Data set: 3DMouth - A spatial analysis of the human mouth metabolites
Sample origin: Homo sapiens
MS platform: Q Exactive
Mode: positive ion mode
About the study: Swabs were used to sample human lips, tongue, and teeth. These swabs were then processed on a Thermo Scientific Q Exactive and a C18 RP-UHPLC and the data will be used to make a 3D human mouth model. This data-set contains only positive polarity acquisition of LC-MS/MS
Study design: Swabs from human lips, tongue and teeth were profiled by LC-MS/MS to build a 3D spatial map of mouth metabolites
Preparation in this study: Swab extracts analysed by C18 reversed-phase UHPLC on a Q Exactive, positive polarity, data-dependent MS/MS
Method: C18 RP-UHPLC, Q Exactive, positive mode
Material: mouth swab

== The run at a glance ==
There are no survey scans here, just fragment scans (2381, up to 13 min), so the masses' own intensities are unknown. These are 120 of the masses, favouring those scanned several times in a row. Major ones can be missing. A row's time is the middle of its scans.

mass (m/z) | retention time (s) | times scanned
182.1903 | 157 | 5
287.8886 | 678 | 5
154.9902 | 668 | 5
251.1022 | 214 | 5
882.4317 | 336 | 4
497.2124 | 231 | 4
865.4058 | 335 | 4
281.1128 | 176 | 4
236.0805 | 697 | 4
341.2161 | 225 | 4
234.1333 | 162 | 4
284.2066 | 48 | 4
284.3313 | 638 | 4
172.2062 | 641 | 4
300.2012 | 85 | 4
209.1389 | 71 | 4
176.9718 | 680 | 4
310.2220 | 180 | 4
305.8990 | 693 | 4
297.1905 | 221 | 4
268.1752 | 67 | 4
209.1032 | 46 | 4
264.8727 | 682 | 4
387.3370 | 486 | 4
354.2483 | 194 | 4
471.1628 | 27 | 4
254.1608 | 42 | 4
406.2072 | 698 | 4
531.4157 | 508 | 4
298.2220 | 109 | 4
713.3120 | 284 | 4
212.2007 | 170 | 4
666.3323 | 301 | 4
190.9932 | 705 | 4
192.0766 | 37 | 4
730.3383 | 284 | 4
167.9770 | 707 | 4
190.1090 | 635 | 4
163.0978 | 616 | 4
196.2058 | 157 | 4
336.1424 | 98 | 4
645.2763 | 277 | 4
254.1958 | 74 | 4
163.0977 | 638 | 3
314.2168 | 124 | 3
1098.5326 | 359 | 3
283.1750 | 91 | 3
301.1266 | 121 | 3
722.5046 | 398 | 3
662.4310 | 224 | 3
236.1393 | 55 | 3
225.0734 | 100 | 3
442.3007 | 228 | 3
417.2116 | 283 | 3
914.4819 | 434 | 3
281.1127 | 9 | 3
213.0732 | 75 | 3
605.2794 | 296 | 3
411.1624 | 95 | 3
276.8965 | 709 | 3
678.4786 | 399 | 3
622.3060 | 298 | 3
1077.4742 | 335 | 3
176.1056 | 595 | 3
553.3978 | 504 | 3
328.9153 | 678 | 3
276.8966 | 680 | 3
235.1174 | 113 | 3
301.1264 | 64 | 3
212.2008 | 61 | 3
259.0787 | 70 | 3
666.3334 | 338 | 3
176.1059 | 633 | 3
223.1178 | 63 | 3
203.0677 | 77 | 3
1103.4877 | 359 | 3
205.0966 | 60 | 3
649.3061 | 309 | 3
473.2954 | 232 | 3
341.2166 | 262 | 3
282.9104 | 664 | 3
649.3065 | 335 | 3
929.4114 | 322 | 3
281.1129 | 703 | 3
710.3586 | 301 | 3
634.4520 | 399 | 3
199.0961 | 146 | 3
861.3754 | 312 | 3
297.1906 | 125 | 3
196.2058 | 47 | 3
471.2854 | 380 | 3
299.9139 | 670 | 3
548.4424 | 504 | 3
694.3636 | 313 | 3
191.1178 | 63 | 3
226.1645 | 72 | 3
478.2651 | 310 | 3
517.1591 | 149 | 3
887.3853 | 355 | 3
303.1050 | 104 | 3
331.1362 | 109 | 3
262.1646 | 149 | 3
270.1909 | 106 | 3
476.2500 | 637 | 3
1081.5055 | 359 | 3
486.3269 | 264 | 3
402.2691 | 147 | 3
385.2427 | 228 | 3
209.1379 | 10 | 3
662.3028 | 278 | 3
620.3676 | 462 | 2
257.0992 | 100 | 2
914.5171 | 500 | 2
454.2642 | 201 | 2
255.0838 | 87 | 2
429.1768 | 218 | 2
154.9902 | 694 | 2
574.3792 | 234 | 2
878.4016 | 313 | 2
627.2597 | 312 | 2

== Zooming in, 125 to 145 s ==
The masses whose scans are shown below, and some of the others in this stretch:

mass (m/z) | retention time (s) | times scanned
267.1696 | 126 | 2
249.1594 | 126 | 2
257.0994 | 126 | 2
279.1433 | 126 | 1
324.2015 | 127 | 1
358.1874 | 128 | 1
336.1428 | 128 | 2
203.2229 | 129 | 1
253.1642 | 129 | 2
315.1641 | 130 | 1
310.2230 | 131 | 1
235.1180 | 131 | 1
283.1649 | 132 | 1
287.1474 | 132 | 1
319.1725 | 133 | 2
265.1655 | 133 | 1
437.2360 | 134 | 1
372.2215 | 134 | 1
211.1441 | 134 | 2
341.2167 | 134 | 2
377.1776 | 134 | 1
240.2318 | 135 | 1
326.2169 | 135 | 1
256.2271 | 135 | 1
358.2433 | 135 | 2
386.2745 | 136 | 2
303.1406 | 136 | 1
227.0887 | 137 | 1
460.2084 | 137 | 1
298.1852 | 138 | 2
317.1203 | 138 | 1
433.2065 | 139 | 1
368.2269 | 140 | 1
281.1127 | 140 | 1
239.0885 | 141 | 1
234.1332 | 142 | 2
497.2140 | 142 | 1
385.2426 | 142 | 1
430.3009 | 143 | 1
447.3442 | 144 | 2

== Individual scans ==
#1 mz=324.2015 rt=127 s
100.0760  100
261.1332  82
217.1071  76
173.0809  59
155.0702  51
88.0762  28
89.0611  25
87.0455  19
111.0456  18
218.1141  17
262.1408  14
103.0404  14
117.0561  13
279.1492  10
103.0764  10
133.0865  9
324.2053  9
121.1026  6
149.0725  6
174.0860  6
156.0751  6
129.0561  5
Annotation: Ion formula C14H30NO7+; adduct and structure open.
Peak formulas, by exact mass: 324.2053: C14H30NO7+ precursor; 261.1332: C12H21O6+; 173.0809: C8H13O4+; 103.0764: C5H11O2+

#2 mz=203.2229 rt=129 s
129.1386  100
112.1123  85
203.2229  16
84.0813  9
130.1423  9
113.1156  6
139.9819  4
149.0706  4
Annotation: [M+H]+ of C10H26N4: Spermine, NCCCNCCCCNCCCN, or an isomer much like it.
Possible structures for C10H26N4 [M+H]+ (probability): Spermine, NCCCNCCCCNCCCN, p=0.45; something else, p=0.55
Peak formulas, by exact mass: 203.2229: C10H27N4+ precursor; 129.1386: C7H17N2+ (C3H10N2 lost); 84.0813: C5H10N+

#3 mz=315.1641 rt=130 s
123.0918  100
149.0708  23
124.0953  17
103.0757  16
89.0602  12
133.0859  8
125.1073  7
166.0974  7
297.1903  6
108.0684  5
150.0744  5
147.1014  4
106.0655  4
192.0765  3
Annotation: Best ion formula, uncertain: C16H20N5O2+. What was isolated is the M+1 isotope of that ion.

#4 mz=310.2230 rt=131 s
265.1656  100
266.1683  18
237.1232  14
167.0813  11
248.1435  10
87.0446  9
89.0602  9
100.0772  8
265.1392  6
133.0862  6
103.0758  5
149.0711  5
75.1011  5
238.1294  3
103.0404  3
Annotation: Losses from the precursor: C2H7N to 265.1656. Fragments with one fitting formula: 89.0602 C4H9O2+, 87.0446 C4H7O2+. Ranked ion formulas (unconfirmed): C14H32NO6+, score 0.14. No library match.

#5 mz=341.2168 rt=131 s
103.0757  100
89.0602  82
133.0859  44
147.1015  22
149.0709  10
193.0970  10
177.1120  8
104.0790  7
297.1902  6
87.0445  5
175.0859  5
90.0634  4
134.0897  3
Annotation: [M+H]+ of C15H32O8; a weak lead is COCCOCCOCCOCCOCCOCCOCCO or something close to it.
Possible structures for C15H32O8 [M+H]+ (probability): COCCOCCOCCOCCOCCOCCOCCO, p=0.40; something else, p=0.60
Peak formulas, by exact mass: 297.1902: C13H29O7+ (C2H4O lost); 177.1120: C8H17O4+; 147.1015: C7H15O3+; 103.0757: C5H11O2+; 89.0602: C4H9O2+; 87.0445: C4H7O2+

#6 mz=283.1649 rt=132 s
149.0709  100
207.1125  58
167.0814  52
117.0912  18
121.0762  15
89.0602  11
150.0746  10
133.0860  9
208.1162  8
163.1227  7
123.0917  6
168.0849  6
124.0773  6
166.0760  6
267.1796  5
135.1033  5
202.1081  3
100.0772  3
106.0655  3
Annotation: Likely formula C14H22N2O4 ([M+H]+, ion C14H23N2O4+).
Peak formulas, by exact mass: 207.1125: C11H15N2O2+ (C3H8O2 lost); 167.0814: C8H11N2O2+; 163.1227: C10H15N2+; 149.0709: C8H9N2O+; 123.0917: C7H11N2+; 121.0762: C7H9N2+; 117.0912: C6H13O2+

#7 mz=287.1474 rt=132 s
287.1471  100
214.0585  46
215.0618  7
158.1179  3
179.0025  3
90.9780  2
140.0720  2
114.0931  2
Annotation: Best ion formula, uncertain: C13H20N4NaO2+. Another ion of the same compound would help confirm this.
Peak formulas, by exact mass: 287.1471: C13H20N4NaO2+ precursor; 214.0585: C9H9N3NaO2+ (C4H11N lost); 158.1179: C8H16NO2+; 140.0720: C7H10NO2+

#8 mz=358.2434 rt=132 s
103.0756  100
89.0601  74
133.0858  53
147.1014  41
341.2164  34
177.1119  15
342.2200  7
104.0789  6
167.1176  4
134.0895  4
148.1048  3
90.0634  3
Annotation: Appears at about the same time as scan 5, and the two masses fit one molecule, C15H32O8, as [M+H]+ there and [M+NH4]+ here. Likely COCCOCCOCCOCCOCCOCCOCCO (C15H32O8, [M+NH4]+).
Possible structures for C15H32O8 [M+NH4]+ (probability): COCCOCCOCCOCCOCCOCCOCCO, p=0.76; something else, p=0.24
Peak formulas, by exact mass: 341.2164: C15H33O8+ (NH3 lost); 177.1119: C8H17O4+; 147.1014: C7H15O3+ from *CCOCCOCCOC; 103.0756: C5H11O2+ from *CCOCCOC; 89.0601: C4H9O2+

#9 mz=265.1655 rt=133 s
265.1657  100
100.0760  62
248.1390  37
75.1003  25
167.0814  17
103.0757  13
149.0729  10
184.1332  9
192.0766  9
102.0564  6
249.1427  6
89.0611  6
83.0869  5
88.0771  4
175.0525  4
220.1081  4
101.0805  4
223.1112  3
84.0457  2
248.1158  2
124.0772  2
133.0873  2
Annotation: Likely formula C13H20N4O2 ([M+H]+, ion C13H21N4O2+).
Peak formulas, by exact mass: 265.1657: C13H21N4O2+ precursor; 248.1390: C13H18N3O2+ (NH3 lost); 220.1081: C11H14N3O2+ (C2H7N lost); 192.0766: C9H10N3O2+ (C4H11N lost); 184.1332: C10H18NO2+ (C3H3N3 lost); 167.0814: C8H11N2O2+ (C5H10N2 lost); 103.0757: C5H11O2+; 100.0760: C5H10NO+; 88.0771: C4H10NO+; 83.0869: C6H11+

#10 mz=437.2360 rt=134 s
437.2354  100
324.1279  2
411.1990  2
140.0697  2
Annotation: Ion formula C18H38NaO10+; adduct and structure open. Another ion of the same compound would help confirm this.

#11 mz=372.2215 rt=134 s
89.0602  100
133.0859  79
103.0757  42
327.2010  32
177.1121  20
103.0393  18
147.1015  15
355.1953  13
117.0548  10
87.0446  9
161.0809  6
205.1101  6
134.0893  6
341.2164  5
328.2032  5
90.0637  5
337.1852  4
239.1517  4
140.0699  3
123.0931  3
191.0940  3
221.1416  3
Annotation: Likely formula C15H30O9 ([M+NH4]+, ion C15H34NO9+).
Possible structures for C15H30O9 [M+NH4]+ (probability): O=C(O)CCOCCOCCOCCOCCOCCOCCO, p=0.43; COC(=O)COCCOCCOCCOCCOCCOCCO, p=0.09; something else, p=0.48
Peak formulas, by exact mass: 355.1953: C15H31O9+ (NH3 lost); 337.1852: C15H29O8+ (H2O + NH3 lost); 327.2010: C14H31O8+ (CH3NO lost); 177.1121: C8H17O4+; 161.0809: C7H13O4+; 147.1015: C7H15O3+; 117.0548: C5H9O3+; 103.0757: C5H11O2+; 103.0393: C4H7O3+; 89.0602: C4H9O2+; 87.0446: C4H7O2+

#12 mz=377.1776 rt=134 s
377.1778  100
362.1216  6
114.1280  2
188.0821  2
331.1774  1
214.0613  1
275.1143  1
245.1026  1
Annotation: Appears at about the same time as scan 11, and the two masses fit one molecule, C15H30O9, as [M+NH4]+ there and [M+Na]+ here. So this ion is probably C15H30NaO9+.

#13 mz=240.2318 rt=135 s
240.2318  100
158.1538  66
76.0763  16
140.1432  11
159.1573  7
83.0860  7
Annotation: Ion formula C15H30NO+; adduct and structure open.
Peak formulas, by exact mass: 240.2318: C15H30NO+ precursor; 158.1538: C9H20NO+ (C6H10 lost); 140.1432: C9H18N+; 83.0860: C6H11+; 76.0763: C3H10NO+

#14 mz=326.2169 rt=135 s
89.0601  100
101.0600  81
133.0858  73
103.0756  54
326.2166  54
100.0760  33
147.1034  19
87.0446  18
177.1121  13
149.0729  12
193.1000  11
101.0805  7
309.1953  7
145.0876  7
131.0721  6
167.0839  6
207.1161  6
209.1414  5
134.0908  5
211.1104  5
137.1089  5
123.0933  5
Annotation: Ion formula C14H32NO7+; adduct and structure open.
Peak formulas, by exact mass: 326.2166: C14H32NO7+ precursor; 177.1121: C8H17O4+; 103.0756: C5H11O2+; 101.0600: C5H9O2+; 89.0601: C4H9O2+; 87.0446: C4H7O2+

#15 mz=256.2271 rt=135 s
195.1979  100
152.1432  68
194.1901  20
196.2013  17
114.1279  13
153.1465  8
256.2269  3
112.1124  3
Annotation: Ion formula C15H30NO2+; adduct and structure open.
Peak formulas, by exact mass: 256.2269: C15H30NO2+ precursor; 194.1901: C13H24N+ (C2H6O2 lost); 152.1432: C10H18N+; 114.1279: C7H16N+

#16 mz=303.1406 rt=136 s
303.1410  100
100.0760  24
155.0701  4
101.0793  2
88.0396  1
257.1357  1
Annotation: Ion formula C12H24NaO7+; adduct and structure open. Another ion of the same compound would help confirm this.

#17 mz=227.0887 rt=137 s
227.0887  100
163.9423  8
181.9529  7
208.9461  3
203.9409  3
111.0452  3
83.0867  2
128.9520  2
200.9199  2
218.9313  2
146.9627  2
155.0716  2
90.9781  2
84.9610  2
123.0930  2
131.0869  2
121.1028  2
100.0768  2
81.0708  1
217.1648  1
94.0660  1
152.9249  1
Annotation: Reads as inorganic or metal-containing ion. This scan alone may not settle the call.

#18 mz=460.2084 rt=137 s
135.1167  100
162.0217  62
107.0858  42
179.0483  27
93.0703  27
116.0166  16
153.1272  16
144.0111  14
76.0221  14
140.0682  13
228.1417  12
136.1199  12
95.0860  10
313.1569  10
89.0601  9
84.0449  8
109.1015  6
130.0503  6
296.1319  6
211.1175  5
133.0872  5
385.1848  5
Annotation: Likely formula C20H33N3O7S ([M+H]+, ion C20H34N3O7S+). Class: Carboxylic acids and derivatives.
Peak formulas, by exact mass: 296.1319: C15H22NO3S+; 228.1417: C12H22NOS+; 211.1175: C8H19O6+; 162.0217: C5H8NO3S+; 153.1272: C10H17O+; 144.0111: C5H6NO2S+; 135.1167: C10H15+; 130.0503: C5H8NO3+; 116.0166: C4H6NOS+; 109.1015: C8H13+; 107.0858: C8H11+; 95.0860: C7H11+; 93.0703: C7H9+; 89.0601: C4H9O2+; 84.0449: C4H6NO+; 76.0221: C2H6NS+

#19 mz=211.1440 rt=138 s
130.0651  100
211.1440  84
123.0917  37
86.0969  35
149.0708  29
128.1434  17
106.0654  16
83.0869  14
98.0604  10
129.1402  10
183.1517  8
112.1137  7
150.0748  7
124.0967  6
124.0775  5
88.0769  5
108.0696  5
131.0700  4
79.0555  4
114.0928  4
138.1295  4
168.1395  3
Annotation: Likely formula C11H18N2O2 ([M+H]+, ion C11H19N2O2+).
Peak formulas, by exact mass: 211.1440: C11H19N2O2+ precursor; 149.0708: C8H9N2O+; 130.0651: C9H8N+; 128.1434: C8H18N+ (C3HNO2 lost); 123.0917: C7H11N2+ (C4H8O2 lost); 106.0654: C7H8N+; 98.0604: C5H8NO+; 88.0769: C4H10NO+; 86.0969: C5H12N+; 79.0555: C6H7+

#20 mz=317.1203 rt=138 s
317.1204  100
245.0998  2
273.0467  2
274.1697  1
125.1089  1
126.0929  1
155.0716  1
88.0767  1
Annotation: Best ion formula, uncertain: C12H22NaO8+. This scan alone may not settle the call.

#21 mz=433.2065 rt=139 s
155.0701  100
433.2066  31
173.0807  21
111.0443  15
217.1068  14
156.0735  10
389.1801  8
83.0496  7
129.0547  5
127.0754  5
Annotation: Tentatively 1,4,7,14,17,20-hexaoxacyclohexacosane-8,13,21,26-tetrone, O=C1CCCCC(=O)OCCOCCOC(=O)CCCCC(=O)OCCOCCO1 (C20H32O10, [M+H]+).
Possible structures for C20H32O10 [M+H]+ (probability): 1,4,7,14,17,20-hexaoxacyclohexacosane-8,13,21,26-tetrone, O=C1CCCCC(=O)OCCOCCOC(=O)CCCCC(=O)OCCOCCO1, p=0.67; something else, p=0.33
Peak formulas, by exact mass: 433.2066: C20H33O10+ precursor; 389.1801: C18H29O9+ (C2H4O lost); 217.1068: C10H17O5+; 173.0807: C8H13O4+; 129.0547: C6H9O3+; 127.0754: C7H11O2+; 111.0443: C6H7O2+; 83.0496: C5H7O+

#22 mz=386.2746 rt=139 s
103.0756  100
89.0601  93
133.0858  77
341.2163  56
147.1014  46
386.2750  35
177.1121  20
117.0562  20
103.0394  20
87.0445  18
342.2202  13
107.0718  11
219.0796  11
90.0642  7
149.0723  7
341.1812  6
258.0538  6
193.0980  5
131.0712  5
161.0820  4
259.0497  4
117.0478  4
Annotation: Best ion formula, uncertain: C17H40NO8+.
Peak formulas, by exact mass: 386.2750: C17H40NO8+ precursor; 341.2163: C15H33O8+ (C2H7N lost); 177.1121: C8H17O4+; 161.0820: C7H13O4+; 147.1014: C7H15O3+; 131.0712: C6H11O3+; 103.0756: C5H11O2+; 103.0394: C4H7O3+; 89.0601: C4H9O2+; 87.0445: C4H7O2+

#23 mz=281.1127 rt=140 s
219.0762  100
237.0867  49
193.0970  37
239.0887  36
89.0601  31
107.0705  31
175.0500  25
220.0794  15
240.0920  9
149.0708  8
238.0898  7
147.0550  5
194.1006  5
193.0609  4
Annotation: Fragments with one fitting formula: 107.0705 C4H11O3+, 89.0601 C4H9O2+. Possible markers: 89.0601 (polyethylene glycol unit). Ranked ion formulas (unconfirmed): C13H17N2O5+, score 0.38. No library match.

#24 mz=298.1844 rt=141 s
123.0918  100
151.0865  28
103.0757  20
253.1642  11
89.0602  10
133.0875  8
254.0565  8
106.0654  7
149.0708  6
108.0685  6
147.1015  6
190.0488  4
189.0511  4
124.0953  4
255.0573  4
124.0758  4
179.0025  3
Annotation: Ion formula C12H28NO7+; adduct and structure open. This scan alone may not settle the call. Some main peaks are unassigned, so the spectrum may be mixed.

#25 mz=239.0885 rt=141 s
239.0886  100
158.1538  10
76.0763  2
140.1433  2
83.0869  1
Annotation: Ion formula C10H16NaO5+; adduct and structure open. Another ion of the same compound would help confirm this.

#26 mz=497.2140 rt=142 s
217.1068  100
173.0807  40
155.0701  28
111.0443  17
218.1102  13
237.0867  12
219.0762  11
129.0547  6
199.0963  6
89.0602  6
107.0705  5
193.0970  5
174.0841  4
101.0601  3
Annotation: Reads as magnesium adduct ion (MgC17H37N4O9S+). This scan alone may not settle the call.

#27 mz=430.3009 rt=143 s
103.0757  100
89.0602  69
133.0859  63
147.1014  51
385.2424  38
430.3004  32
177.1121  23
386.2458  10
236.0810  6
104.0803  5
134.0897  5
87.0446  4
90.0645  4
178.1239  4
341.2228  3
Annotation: Losses from the precursor: C2H7N to 385.2424. Fragments with one fitting formula: 89.0602 C4H9O2+. Possible markers: 89.0602 (polyethylene glycol unit). No formula scored well. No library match.

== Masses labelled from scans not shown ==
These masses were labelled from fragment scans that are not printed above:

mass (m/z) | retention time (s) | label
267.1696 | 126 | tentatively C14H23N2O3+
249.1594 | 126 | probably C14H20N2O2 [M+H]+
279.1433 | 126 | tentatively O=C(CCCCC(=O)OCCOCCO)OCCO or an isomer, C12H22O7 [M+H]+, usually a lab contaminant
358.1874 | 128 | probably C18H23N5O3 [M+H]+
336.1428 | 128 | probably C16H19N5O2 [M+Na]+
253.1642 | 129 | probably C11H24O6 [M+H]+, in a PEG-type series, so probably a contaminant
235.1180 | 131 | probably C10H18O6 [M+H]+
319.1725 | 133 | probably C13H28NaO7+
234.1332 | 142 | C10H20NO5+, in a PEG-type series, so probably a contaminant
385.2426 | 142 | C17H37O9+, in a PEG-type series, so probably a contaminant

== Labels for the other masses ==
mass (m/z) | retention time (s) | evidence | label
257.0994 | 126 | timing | probably [M+Na]+ of the molecule that gives 235.1180 (C10H18O6)
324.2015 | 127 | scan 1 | C14H30NO7+
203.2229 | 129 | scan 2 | Spermine or an isomer, C10H26N4 [M+H]+
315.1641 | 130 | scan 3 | perhaps an isotope peak of C16H20N5O2+
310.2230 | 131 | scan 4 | no label
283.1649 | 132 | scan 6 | probably C14H22N2O4 [M+H]+
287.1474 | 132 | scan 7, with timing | probably [M+Na]+ of the molecule that gives 265.1655 (C13H20N4O2)
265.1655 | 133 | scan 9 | probably C13H20N4O2 [M+H]+
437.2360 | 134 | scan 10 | probably C18H38NaO10+
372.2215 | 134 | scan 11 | probably C15H30O9 [M+NH4]+
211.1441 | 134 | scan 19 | probably C11H18N2O2 [M+H]+
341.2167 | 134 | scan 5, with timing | probably [M+H]+ of the molecule that gives 358.2433 (likely COCCOCCOCCOCCOCCOCCOCCO), usually a lab contaminant
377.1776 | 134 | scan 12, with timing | probably [M+Na]+ of the molecule that gives 372.2215 (C15H30O9)
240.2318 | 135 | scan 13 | C15H30NO+
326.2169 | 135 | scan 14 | C14H32NO7+
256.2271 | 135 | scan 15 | C15H30NO2+
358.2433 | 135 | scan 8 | likely COCCOCCOCCOCCOCCOCCOCCO, C15H32O8 [M+NH4]+, usually a lab contaminant
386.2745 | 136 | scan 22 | tentatively C17H40NO8+, in a PEG-type series, so probably a contaminant
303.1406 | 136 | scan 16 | probably C12H24NaO7+
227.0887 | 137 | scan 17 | probably an inorganic or metal-containing ion
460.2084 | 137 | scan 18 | probably C20H33N3O7S [M+H]+
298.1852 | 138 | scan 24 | probably C12H28NO7+ (the spectrum may be mixed), in a PEG-type series, so probably a contaminant
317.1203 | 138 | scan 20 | tentatively C12H22NaO8+
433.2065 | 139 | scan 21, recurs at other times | tentatively 1,4,7,14,17,20-hexaoxacyclohexacosane-8,13,21,26-tetrone, C20H32O10 [M+H]+, usually a lab contaminant (perhaps background, or a peak's tail)
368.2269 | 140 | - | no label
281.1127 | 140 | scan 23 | no label
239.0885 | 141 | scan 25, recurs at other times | probably C10H16NaO5+ (perhaps background, or a peak's tail)
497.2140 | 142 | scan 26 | probably a magnesium adduct ion
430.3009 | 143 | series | likely a PEG-type polymer or detergent, one of a series 44.026 Da apart in neutral mass
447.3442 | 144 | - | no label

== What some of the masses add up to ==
- At 131 s, 2 masses probably come from one molecule, C10H18O6: 235.1180 [M+H]+ and 257.0994 [M+Na]+.
- At 133 s, 2 masses probably come from one molecule, C13H20N4O2: 265.1655 [M+H]+ and 287.1474 [M+Na]+.
- At 134 s, 2 masses probably come from one molecule, C15H30O9: 372.2215 [M+NH4]+ and 377.1776 [M+Na]+.
- At 135 s, 2 masses probably come from one molecule, likely COCCOCCOCCOCCOCCOCCOCCO (C15H32O8), usually a lab contaminant: 358.2433 [M+NH4]+ and 341.2167 [M+H]+.